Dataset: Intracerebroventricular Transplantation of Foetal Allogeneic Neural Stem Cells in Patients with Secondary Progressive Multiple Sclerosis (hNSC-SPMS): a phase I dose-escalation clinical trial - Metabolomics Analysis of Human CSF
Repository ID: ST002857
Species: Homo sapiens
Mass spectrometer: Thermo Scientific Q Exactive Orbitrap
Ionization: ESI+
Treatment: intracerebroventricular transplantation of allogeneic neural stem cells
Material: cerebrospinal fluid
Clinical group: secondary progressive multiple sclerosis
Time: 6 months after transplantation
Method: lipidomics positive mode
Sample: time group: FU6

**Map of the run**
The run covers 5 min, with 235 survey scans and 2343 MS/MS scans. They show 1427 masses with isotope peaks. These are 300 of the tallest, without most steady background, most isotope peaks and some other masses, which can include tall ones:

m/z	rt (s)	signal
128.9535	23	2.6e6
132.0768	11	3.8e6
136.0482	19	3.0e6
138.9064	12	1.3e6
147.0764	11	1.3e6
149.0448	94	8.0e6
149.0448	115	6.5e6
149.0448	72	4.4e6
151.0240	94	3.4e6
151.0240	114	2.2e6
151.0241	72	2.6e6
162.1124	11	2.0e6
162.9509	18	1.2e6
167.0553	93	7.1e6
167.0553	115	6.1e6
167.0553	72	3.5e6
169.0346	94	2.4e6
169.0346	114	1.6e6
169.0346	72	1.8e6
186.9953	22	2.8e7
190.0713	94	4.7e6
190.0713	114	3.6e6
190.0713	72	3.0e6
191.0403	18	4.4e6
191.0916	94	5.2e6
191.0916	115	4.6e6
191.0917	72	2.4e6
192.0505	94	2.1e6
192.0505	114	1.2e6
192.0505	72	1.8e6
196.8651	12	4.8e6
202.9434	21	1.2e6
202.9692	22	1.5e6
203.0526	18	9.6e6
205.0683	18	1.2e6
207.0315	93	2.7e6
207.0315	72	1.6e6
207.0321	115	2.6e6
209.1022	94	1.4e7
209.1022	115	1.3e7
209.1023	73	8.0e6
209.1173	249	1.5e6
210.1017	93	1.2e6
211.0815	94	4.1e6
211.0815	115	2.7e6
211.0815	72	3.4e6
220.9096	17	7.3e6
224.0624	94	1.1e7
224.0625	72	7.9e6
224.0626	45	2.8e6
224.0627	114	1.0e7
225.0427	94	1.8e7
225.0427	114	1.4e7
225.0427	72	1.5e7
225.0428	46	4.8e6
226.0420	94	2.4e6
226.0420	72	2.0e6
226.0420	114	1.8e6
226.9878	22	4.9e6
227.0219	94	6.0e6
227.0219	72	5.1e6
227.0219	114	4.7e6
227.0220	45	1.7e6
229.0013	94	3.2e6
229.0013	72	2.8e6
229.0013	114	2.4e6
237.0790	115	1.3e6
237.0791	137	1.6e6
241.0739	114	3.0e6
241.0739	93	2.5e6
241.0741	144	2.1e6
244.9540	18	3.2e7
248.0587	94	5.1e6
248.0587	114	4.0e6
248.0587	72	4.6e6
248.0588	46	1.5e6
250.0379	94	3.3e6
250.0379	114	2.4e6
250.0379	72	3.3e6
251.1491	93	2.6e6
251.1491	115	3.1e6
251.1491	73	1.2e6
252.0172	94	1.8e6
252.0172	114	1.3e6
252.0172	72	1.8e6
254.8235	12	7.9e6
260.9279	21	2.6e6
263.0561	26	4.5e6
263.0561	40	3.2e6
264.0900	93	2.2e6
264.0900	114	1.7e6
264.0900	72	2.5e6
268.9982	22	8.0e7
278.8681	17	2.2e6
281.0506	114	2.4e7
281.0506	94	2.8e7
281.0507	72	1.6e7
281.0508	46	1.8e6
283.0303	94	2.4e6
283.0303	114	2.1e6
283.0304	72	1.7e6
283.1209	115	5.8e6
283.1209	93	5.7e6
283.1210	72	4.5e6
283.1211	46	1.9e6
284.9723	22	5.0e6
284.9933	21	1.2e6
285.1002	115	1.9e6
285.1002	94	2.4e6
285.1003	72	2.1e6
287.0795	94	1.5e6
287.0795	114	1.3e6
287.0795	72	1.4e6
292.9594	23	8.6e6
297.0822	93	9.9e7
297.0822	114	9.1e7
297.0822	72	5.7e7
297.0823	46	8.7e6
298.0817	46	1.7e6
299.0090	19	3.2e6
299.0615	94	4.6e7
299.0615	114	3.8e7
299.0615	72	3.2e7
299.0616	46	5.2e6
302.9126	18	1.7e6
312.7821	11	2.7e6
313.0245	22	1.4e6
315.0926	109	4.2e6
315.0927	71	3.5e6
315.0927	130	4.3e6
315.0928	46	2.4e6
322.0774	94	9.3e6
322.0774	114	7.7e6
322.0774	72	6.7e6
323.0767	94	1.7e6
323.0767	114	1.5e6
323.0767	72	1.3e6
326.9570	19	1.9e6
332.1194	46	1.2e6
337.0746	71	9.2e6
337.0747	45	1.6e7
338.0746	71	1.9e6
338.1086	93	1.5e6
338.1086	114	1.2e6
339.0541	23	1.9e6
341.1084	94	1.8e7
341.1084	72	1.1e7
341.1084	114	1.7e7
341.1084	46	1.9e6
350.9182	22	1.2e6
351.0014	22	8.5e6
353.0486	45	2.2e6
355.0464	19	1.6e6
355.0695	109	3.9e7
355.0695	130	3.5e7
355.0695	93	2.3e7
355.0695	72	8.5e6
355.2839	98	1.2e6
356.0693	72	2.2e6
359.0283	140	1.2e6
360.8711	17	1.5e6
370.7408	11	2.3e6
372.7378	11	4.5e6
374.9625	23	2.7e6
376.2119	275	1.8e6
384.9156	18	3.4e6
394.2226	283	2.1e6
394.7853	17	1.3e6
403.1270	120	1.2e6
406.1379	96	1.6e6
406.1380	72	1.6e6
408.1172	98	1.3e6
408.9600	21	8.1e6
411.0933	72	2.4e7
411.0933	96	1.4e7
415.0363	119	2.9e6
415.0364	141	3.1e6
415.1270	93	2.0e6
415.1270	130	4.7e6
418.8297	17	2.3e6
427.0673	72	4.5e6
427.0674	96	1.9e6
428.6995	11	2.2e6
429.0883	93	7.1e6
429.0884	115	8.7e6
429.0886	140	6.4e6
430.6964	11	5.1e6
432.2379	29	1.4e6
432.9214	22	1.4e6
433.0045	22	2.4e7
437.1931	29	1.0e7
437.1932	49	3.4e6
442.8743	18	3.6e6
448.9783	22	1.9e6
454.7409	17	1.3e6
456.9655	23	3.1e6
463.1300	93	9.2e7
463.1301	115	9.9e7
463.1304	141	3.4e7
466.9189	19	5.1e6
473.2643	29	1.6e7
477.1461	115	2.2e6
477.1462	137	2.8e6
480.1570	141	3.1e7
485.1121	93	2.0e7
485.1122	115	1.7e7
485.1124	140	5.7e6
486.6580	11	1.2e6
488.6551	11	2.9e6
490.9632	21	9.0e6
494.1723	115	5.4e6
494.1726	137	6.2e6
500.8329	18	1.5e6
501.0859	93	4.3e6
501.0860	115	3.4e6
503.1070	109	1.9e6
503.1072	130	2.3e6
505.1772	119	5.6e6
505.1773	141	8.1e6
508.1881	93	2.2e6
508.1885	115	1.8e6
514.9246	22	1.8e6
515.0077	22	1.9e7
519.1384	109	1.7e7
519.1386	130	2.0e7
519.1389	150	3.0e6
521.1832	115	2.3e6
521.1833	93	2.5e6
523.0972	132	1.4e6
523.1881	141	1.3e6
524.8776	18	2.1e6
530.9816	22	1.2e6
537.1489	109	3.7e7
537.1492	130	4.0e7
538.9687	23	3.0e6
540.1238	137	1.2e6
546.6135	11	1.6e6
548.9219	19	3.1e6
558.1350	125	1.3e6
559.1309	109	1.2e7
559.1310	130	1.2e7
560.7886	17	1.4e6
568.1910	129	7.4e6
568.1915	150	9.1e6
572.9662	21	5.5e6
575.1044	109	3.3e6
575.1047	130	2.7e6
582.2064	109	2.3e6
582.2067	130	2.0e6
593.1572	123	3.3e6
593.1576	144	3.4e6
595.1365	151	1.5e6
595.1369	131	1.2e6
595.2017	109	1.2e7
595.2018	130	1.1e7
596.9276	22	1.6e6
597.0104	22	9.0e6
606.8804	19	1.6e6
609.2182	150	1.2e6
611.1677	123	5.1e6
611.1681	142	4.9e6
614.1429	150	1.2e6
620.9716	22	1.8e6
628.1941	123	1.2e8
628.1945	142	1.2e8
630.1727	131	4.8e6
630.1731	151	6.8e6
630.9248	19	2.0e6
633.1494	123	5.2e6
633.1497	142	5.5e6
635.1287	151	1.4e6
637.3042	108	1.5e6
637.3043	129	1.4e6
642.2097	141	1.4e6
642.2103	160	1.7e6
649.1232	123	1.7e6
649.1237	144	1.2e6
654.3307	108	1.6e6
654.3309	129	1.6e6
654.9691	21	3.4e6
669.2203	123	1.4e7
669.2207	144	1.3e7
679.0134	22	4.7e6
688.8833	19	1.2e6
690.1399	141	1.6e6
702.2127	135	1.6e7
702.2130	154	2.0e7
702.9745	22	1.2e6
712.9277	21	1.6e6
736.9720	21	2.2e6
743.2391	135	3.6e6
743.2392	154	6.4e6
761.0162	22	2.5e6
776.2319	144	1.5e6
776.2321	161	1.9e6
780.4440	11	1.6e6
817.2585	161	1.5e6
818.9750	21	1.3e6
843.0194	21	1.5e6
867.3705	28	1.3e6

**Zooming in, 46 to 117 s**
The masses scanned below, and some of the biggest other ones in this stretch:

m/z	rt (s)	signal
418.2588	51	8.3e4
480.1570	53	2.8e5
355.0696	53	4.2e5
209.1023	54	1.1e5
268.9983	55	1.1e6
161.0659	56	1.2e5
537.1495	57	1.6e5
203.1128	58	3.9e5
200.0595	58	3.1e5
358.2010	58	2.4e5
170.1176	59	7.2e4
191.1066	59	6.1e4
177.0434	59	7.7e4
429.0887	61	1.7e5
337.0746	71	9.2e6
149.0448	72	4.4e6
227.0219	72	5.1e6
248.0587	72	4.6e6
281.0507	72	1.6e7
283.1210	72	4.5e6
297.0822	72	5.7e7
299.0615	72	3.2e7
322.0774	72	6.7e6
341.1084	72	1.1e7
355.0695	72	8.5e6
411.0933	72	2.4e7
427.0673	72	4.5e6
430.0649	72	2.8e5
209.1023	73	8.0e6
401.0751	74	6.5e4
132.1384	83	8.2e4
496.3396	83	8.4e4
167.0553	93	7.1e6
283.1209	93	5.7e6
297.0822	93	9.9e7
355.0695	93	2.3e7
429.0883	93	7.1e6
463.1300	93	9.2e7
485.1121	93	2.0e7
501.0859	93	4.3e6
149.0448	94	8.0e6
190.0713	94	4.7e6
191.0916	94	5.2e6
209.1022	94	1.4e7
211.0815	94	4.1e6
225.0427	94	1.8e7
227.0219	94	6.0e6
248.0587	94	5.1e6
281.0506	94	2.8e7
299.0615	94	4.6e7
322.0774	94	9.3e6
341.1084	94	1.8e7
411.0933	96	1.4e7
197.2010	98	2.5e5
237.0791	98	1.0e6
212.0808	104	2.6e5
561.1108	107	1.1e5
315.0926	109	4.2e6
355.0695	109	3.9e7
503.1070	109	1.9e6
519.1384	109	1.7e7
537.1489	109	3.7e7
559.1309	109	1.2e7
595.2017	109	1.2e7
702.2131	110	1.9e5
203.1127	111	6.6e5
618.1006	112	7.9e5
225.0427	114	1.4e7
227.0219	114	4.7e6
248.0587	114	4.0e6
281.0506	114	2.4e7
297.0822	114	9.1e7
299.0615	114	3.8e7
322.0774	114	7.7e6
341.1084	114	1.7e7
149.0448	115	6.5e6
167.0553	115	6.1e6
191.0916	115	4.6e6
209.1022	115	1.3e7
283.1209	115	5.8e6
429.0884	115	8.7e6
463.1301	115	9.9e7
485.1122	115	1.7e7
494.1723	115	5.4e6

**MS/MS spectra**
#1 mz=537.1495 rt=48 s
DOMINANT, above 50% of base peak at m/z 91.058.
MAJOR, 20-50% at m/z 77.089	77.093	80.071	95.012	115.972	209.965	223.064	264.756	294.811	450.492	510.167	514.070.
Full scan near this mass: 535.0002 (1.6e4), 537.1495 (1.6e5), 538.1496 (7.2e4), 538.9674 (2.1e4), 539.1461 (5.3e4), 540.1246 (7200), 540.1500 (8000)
Reads as siloxane background ion. This scan alone may not settle the call.

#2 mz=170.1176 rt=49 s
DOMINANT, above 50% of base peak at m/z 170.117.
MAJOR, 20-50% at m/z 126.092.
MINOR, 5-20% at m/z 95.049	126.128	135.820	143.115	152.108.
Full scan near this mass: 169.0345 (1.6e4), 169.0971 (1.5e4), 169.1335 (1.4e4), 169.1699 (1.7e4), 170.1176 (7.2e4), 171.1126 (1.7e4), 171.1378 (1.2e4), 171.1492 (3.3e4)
Ion formula C9H16NO2+; adduct and structure open.
Fragment ions: 95.049: C6H7O+ (loss of C3H9NO); 126.092: C7H12NO+ (loss of C2H4O); 126.128: C8H16N+ (loss of CO2); 152.108: C9H14NO+ (loss of H2O); 170.117: C9H16NO2+ (precursor)

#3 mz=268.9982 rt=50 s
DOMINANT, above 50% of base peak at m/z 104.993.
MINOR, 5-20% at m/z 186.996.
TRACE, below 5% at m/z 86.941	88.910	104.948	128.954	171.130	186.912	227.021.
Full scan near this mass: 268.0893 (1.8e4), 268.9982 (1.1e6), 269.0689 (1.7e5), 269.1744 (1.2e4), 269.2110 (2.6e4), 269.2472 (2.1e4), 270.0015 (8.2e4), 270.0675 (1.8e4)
Probably not a sample metabolite as such: salt cluster ion, C6H9O6Na4+.

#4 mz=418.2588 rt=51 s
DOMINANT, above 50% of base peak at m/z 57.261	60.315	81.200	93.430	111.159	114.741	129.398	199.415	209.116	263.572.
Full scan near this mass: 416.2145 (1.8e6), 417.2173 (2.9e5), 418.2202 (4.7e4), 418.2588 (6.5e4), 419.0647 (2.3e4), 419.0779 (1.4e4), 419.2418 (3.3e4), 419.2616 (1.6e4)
Best ion formula, uncertain: C24H36NO5+. This scan alone may not settle the call. Much of the strong signal is not assigned to this ion.

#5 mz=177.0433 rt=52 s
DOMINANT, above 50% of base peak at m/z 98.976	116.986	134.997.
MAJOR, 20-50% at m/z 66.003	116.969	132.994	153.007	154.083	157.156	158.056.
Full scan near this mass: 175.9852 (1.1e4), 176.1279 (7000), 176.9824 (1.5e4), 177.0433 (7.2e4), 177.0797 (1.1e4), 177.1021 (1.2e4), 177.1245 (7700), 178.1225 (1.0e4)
Probably not a sample metabolite as such: calcium adduct ion, CaC5H13O4+. This scan alone may not settle the call.

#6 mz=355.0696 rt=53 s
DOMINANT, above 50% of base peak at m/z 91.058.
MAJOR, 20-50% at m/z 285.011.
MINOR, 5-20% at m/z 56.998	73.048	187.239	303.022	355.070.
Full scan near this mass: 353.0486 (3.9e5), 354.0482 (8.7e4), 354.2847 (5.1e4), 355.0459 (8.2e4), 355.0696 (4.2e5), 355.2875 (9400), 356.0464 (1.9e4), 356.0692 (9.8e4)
Reads as siloxane background ion.

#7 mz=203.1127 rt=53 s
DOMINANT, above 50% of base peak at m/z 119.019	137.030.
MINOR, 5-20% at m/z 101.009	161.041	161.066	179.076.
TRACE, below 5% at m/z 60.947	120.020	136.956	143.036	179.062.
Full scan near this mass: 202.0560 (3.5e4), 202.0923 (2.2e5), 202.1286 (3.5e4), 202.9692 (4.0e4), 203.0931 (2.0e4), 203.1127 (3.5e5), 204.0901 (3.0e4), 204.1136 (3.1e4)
Probably not a sample metabolite as such: magnesium adduct ion, MgC8H19O4+.

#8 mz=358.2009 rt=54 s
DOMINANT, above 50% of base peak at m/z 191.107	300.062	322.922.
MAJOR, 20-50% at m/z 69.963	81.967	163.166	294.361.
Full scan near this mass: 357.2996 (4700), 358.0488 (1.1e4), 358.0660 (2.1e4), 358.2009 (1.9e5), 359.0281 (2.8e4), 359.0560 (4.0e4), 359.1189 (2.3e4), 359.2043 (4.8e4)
Best ion formula, uncertain: C21H28NO4+. Much of the strong signal is not assigned to this ion.

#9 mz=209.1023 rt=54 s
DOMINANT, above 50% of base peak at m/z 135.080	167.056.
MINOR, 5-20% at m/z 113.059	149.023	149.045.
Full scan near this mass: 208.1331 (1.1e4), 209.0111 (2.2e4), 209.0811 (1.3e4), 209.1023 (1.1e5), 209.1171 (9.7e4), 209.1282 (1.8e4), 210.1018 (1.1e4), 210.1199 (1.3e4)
Best ion formula, uncertain: C8H17O6+. The spectrum may be mixed.
Fragment ions: 113.059: C6H9O2+; 149.045: C5H9O5+ (loss of C3H8O); 167.056: C5H11O6+ (loss of C3H6)
Ranked candidates for C8H16O6 [M+H]+: propan-2-yl (2S,3R,4R)-2,3,4,5-tetrahydroxypentanoate, CC(C)OC(=O)C(O)C(O)C(O)CO, p=0.19; not listed, p=0.81

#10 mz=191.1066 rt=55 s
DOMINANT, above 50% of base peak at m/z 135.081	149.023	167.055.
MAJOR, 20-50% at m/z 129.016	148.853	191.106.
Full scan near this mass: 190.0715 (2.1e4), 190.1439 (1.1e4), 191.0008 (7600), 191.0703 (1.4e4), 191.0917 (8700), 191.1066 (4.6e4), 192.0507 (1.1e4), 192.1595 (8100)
Ion formula C12H15O2+; adduct and structure open. This ion alone may not settle the call. Much of the strong signal is not assigned to this ion. The spectrum may be mixed.

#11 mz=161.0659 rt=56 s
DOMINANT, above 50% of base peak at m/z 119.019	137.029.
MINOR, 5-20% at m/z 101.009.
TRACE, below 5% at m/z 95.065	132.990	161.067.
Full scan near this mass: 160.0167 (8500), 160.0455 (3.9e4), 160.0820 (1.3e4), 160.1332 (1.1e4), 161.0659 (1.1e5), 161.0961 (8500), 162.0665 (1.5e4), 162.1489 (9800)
Probably not a sample metabolite as such: magnesium adduct ion, MgC5H13O4+.

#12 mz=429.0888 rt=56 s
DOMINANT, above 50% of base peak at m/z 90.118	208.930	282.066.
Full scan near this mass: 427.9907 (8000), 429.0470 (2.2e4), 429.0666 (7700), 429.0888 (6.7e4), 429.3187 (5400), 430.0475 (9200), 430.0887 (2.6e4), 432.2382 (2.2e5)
Reads as siloxane background ion. This scan alone may not settle the call.

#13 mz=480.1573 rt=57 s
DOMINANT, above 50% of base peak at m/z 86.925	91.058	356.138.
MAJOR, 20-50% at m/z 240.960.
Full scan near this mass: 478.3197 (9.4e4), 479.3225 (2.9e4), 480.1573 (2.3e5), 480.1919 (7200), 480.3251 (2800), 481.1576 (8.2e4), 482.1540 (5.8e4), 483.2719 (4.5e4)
Best ion formula, uncertain: C23H25F3N3O3S+. This scan alone may not settle the call.
Fragment ions: 91.058: C4H11S+; 356.138: C20H17F3N3+

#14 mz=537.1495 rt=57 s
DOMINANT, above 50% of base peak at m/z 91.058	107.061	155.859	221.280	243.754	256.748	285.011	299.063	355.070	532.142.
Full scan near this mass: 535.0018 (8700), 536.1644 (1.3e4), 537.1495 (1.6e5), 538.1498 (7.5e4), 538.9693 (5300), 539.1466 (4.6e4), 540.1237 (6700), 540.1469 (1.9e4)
Reads as siloxane background ion. This scan alone may not settle the call.

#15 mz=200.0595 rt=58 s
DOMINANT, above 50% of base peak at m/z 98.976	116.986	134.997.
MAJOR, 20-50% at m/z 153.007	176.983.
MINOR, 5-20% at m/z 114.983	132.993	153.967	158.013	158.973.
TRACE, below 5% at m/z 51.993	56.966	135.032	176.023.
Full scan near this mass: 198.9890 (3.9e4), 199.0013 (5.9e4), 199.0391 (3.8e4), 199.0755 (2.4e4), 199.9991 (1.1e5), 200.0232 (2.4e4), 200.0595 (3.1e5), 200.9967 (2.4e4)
Probably not a sample metabolite as such: calcium adduct ion, CaC8H13N2Na+.

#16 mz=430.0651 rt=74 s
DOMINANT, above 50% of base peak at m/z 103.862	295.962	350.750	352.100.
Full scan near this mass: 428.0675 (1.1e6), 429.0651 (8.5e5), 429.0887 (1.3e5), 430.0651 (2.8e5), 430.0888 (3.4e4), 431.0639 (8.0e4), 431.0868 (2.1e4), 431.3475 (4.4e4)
Reads as inorganic or metal-containing ion.

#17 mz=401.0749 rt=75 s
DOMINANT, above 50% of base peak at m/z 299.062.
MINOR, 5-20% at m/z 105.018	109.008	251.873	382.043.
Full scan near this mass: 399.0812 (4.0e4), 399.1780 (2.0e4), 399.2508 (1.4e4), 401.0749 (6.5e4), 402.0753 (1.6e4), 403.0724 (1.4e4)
Reads as siloxane background ion. This scan alone may not settle the call.

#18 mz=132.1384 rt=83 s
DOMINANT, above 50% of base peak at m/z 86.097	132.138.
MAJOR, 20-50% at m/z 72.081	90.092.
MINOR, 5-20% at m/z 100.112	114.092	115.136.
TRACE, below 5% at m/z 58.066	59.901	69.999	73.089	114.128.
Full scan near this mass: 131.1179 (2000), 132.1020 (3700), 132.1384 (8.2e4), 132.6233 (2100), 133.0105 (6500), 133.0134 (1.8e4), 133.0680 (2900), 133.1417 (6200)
Ion formula C7H18NO+; adduct and structure open.
Fragment ions: 58.066: C3H8N+ (loss of C4H10O); 72.081: C4H10N+ (loss of C3H8O); 86.097: C5H12N+ (loss of C2H6O); 90.092: C4H12NO+ (loss of C3H6); 100.112: C6H14N+ (loss of CH4O); 114.128: C7H16N+ (loss of H2O); 132.138: C7H18NO+ (precursor)

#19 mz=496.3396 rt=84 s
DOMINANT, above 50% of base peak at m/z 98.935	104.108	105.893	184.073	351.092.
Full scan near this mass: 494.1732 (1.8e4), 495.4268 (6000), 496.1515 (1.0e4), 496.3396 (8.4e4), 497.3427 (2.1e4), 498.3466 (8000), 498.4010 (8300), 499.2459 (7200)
Lipid: LPC 16:0 (C24H50NO7P, [M+H]+).
Fragment ions: 104.108: C5H14NO+

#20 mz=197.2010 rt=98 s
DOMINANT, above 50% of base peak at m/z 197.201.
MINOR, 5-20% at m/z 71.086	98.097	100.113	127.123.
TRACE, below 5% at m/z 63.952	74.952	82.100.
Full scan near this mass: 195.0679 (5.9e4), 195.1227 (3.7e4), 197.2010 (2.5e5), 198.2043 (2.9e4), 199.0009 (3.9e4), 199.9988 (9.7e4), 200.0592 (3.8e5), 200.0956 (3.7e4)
Ion formula C12H25N2+; adduct and structure open.
Fragment ions: 71.086: C5H11+; 98.097: C6H12N+ (loss of C6H13N); 100.113: C6H14N+ (loss of C6H11N); 127.123: C7H15N2+ (loss of C5H10); 197.201: C12H25N2+ (precursor)

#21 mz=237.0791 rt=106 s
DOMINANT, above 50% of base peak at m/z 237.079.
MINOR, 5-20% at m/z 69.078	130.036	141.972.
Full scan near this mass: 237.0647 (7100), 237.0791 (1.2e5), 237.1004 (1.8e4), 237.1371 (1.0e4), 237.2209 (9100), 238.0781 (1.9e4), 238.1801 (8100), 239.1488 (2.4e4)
Reads as siloxane background ion. This scan alone may not settle the call.

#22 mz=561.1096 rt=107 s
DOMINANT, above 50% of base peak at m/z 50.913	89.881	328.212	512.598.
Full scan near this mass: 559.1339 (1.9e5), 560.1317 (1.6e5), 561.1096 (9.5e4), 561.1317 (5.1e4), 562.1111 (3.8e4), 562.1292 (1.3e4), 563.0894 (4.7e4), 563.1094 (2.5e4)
Reads as inorganic or metal-containing ion.

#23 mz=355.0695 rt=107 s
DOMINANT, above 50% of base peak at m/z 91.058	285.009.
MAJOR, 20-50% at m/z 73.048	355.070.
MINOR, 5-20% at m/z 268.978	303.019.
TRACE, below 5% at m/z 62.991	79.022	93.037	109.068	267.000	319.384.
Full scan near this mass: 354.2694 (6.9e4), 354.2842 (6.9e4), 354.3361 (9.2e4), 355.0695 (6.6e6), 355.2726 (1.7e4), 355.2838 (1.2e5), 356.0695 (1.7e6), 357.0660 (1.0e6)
Reads as siloxane background ion.

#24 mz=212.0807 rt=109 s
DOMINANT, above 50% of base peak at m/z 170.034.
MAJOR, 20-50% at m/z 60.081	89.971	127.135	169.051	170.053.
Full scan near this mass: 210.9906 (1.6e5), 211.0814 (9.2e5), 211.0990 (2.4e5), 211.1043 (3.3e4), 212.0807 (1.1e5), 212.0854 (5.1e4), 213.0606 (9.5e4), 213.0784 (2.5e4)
Losses from the precursor: C3H6 to 170.034.

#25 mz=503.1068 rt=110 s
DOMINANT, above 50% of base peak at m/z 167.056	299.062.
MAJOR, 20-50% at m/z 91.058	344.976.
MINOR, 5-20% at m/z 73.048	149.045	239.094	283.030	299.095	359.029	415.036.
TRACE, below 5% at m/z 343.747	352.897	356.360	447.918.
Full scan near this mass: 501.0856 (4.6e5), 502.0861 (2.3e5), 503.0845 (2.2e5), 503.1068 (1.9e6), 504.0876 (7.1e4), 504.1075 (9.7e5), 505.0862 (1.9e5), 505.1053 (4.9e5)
Reads as siloxane background ion.

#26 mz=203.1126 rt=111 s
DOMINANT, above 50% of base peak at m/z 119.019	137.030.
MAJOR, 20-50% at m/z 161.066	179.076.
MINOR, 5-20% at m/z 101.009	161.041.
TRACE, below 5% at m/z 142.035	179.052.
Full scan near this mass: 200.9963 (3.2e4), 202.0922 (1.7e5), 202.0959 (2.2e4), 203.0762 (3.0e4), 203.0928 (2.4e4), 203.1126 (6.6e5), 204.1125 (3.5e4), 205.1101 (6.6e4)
Probably not a sample metabolite as such: magnesium adduct ion, MgC8H19O4+.

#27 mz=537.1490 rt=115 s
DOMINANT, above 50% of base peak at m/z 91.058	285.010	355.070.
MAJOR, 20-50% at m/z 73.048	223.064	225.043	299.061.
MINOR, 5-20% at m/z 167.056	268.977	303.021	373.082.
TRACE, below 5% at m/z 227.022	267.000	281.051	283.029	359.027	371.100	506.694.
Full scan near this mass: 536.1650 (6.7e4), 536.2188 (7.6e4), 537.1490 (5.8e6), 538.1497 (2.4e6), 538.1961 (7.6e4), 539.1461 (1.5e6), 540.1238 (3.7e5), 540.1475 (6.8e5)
Reads as siloxane background ion.

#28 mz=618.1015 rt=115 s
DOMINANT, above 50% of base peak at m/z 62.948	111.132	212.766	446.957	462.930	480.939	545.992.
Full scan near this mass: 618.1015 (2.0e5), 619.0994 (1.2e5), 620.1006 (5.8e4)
Reads as inorganic or metal-containing ion.

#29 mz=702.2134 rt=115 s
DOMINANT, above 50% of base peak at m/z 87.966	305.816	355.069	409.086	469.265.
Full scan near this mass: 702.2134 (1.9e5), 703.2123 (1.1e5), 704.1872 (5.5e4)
Reads as siloxane background ion. This scan alone may not settle the call.

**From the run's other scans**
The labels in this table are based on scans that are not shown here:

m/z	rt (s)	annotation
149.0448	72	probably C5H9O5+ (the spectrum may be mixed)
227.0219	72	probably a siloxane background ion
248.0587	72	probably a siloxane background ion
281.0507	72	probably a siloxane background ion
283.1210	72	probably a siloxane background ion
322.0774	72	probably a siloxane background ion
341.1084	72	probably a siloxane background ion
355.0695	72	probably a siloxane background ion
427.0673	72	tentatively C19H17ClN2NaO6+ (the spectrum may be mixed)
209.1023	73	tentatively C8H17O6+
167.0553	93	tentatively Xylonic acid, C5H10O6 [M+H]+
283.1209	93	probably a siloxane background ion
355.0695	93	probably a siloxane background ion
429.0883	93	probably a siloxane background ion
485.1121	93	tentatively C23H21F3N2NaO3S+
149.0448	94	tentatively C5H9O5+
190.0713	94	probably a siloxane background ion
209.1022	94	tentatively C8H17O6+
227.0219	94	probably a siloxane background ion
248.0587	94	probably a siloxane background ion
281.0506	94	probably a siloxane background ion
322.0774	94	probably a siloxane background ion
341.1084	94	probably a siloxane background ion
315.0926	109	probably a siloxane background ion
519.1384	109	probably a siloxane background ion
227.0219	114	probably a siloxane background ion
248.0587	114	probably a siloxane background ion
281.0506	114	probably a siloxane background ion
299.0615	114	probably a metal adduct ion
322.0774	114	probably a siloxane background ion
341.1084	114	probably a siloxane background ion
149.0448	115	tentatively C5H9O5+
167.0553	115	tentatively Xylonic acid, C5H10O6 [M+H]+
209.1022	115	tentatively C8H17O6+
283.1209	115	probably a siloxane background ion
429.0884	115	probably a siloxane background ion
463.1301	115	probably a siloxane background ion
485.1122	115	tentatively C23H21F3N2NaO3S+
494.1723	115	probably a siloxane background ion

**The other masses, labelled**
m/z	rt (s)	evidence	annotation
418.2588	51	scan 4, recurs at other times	tentatively C24H36NO5+ (the spectrum may be mixed) (perhaps background, or a peak's tail)
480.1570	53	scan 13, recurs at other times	tentatively C23H25F3N3O3S+ (perhaps background, or a peak's tail)
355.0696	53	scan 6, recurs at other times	probably a siloxane background ion (perhaps background, or a peak's tail)
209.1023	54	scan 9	tentatively C8H17O6+ (the spectrum may be mixed)
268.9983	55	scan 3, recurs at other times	probably a salt cluster ion (perhaps background, or a peak's tail)
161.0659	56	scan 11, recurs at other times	probably a magnesium adduct ion (perhaps background, or a peak's tail)
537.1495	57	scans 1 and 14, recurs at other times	probably a siloxane background ion (perhaps background, or a peak's tail)
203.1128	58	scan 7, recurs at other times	probably a magnesium adduct ion (perhaps background, or a peak's tail)
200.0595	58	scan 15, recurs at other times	probably a calcium adduct ion (perhaps background, or a peak's tail)
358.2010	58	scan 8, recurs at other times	tentatively C21H28NO4+ (the spectrum may be mixed) (perhaps background, or a peak's tail)
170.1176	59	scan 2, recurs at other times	C9H16NO2+ (perhaps background, or a peak's tail)
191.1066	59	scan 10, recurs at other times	probably C12H15O2+ (the spectrum may be mixed) (perhaps background, or a peak's tail)
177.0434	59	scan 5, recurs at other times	probably a calcium adduct ion (perhaps background, or a peak's tail)
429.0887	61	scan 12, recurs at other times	probably a siloxane background ion (perhaps background, or a peak's tail)
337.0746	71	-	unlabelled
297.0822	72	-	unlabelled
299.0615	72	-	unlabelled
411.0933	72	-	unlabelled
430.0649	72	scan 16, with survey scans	probably an isotope peak of 427.0673
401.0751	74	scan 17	probably a siloxane background ion
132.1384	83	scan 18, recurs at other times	C7H18NO+ (perhaps background, or a peak's tail)
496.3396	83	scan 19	LPC 16:0, C24H50NO7P [M+H]+
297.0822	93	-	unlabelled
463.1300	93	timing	probably [M+H]+ of the molecule that gives 485.1121 (tentatively C23H21F3N2O3S)
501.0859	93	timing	probably [M+K]+ of the molecule that gives 485.1121 (tentatively C23H21F3N2O3S)
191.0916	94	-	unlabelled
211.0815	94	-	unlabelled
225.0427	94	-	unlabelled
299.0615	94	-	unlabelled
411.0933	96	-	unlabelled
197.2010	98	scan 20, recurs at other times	C12H25N2+ (perhaps background, or a peak's tail)
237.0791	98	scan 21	probably a siloxane background ion
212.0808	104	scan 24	unlabelled
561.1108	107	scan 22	probably an inorganic or metal-containing ion
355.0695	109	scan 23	probably a siloxane background ion
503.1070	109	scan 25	probably a siloxane background ion
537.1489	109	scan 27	probably a siloxane background ion
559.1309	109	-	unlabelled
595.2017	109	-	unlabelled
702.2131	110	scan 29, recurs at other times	probably a siloxane background ion (perhaps background, or a peak's tail)
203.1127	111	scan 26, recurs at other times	probably a magnesium adduct ion (perhaps background, or a peak's tail)
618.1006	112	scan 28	probably an inorganic or metal-containing ion
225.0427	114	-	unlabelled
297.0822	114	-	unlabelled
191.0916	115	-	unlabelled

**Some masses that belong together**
- At 93 s, 3 masses probably come from one molecule, C23H21F3N2O3S: 485.1121 [M+Na]+, 463.1300 [M+H]+ and 501.0859 [M+K]+.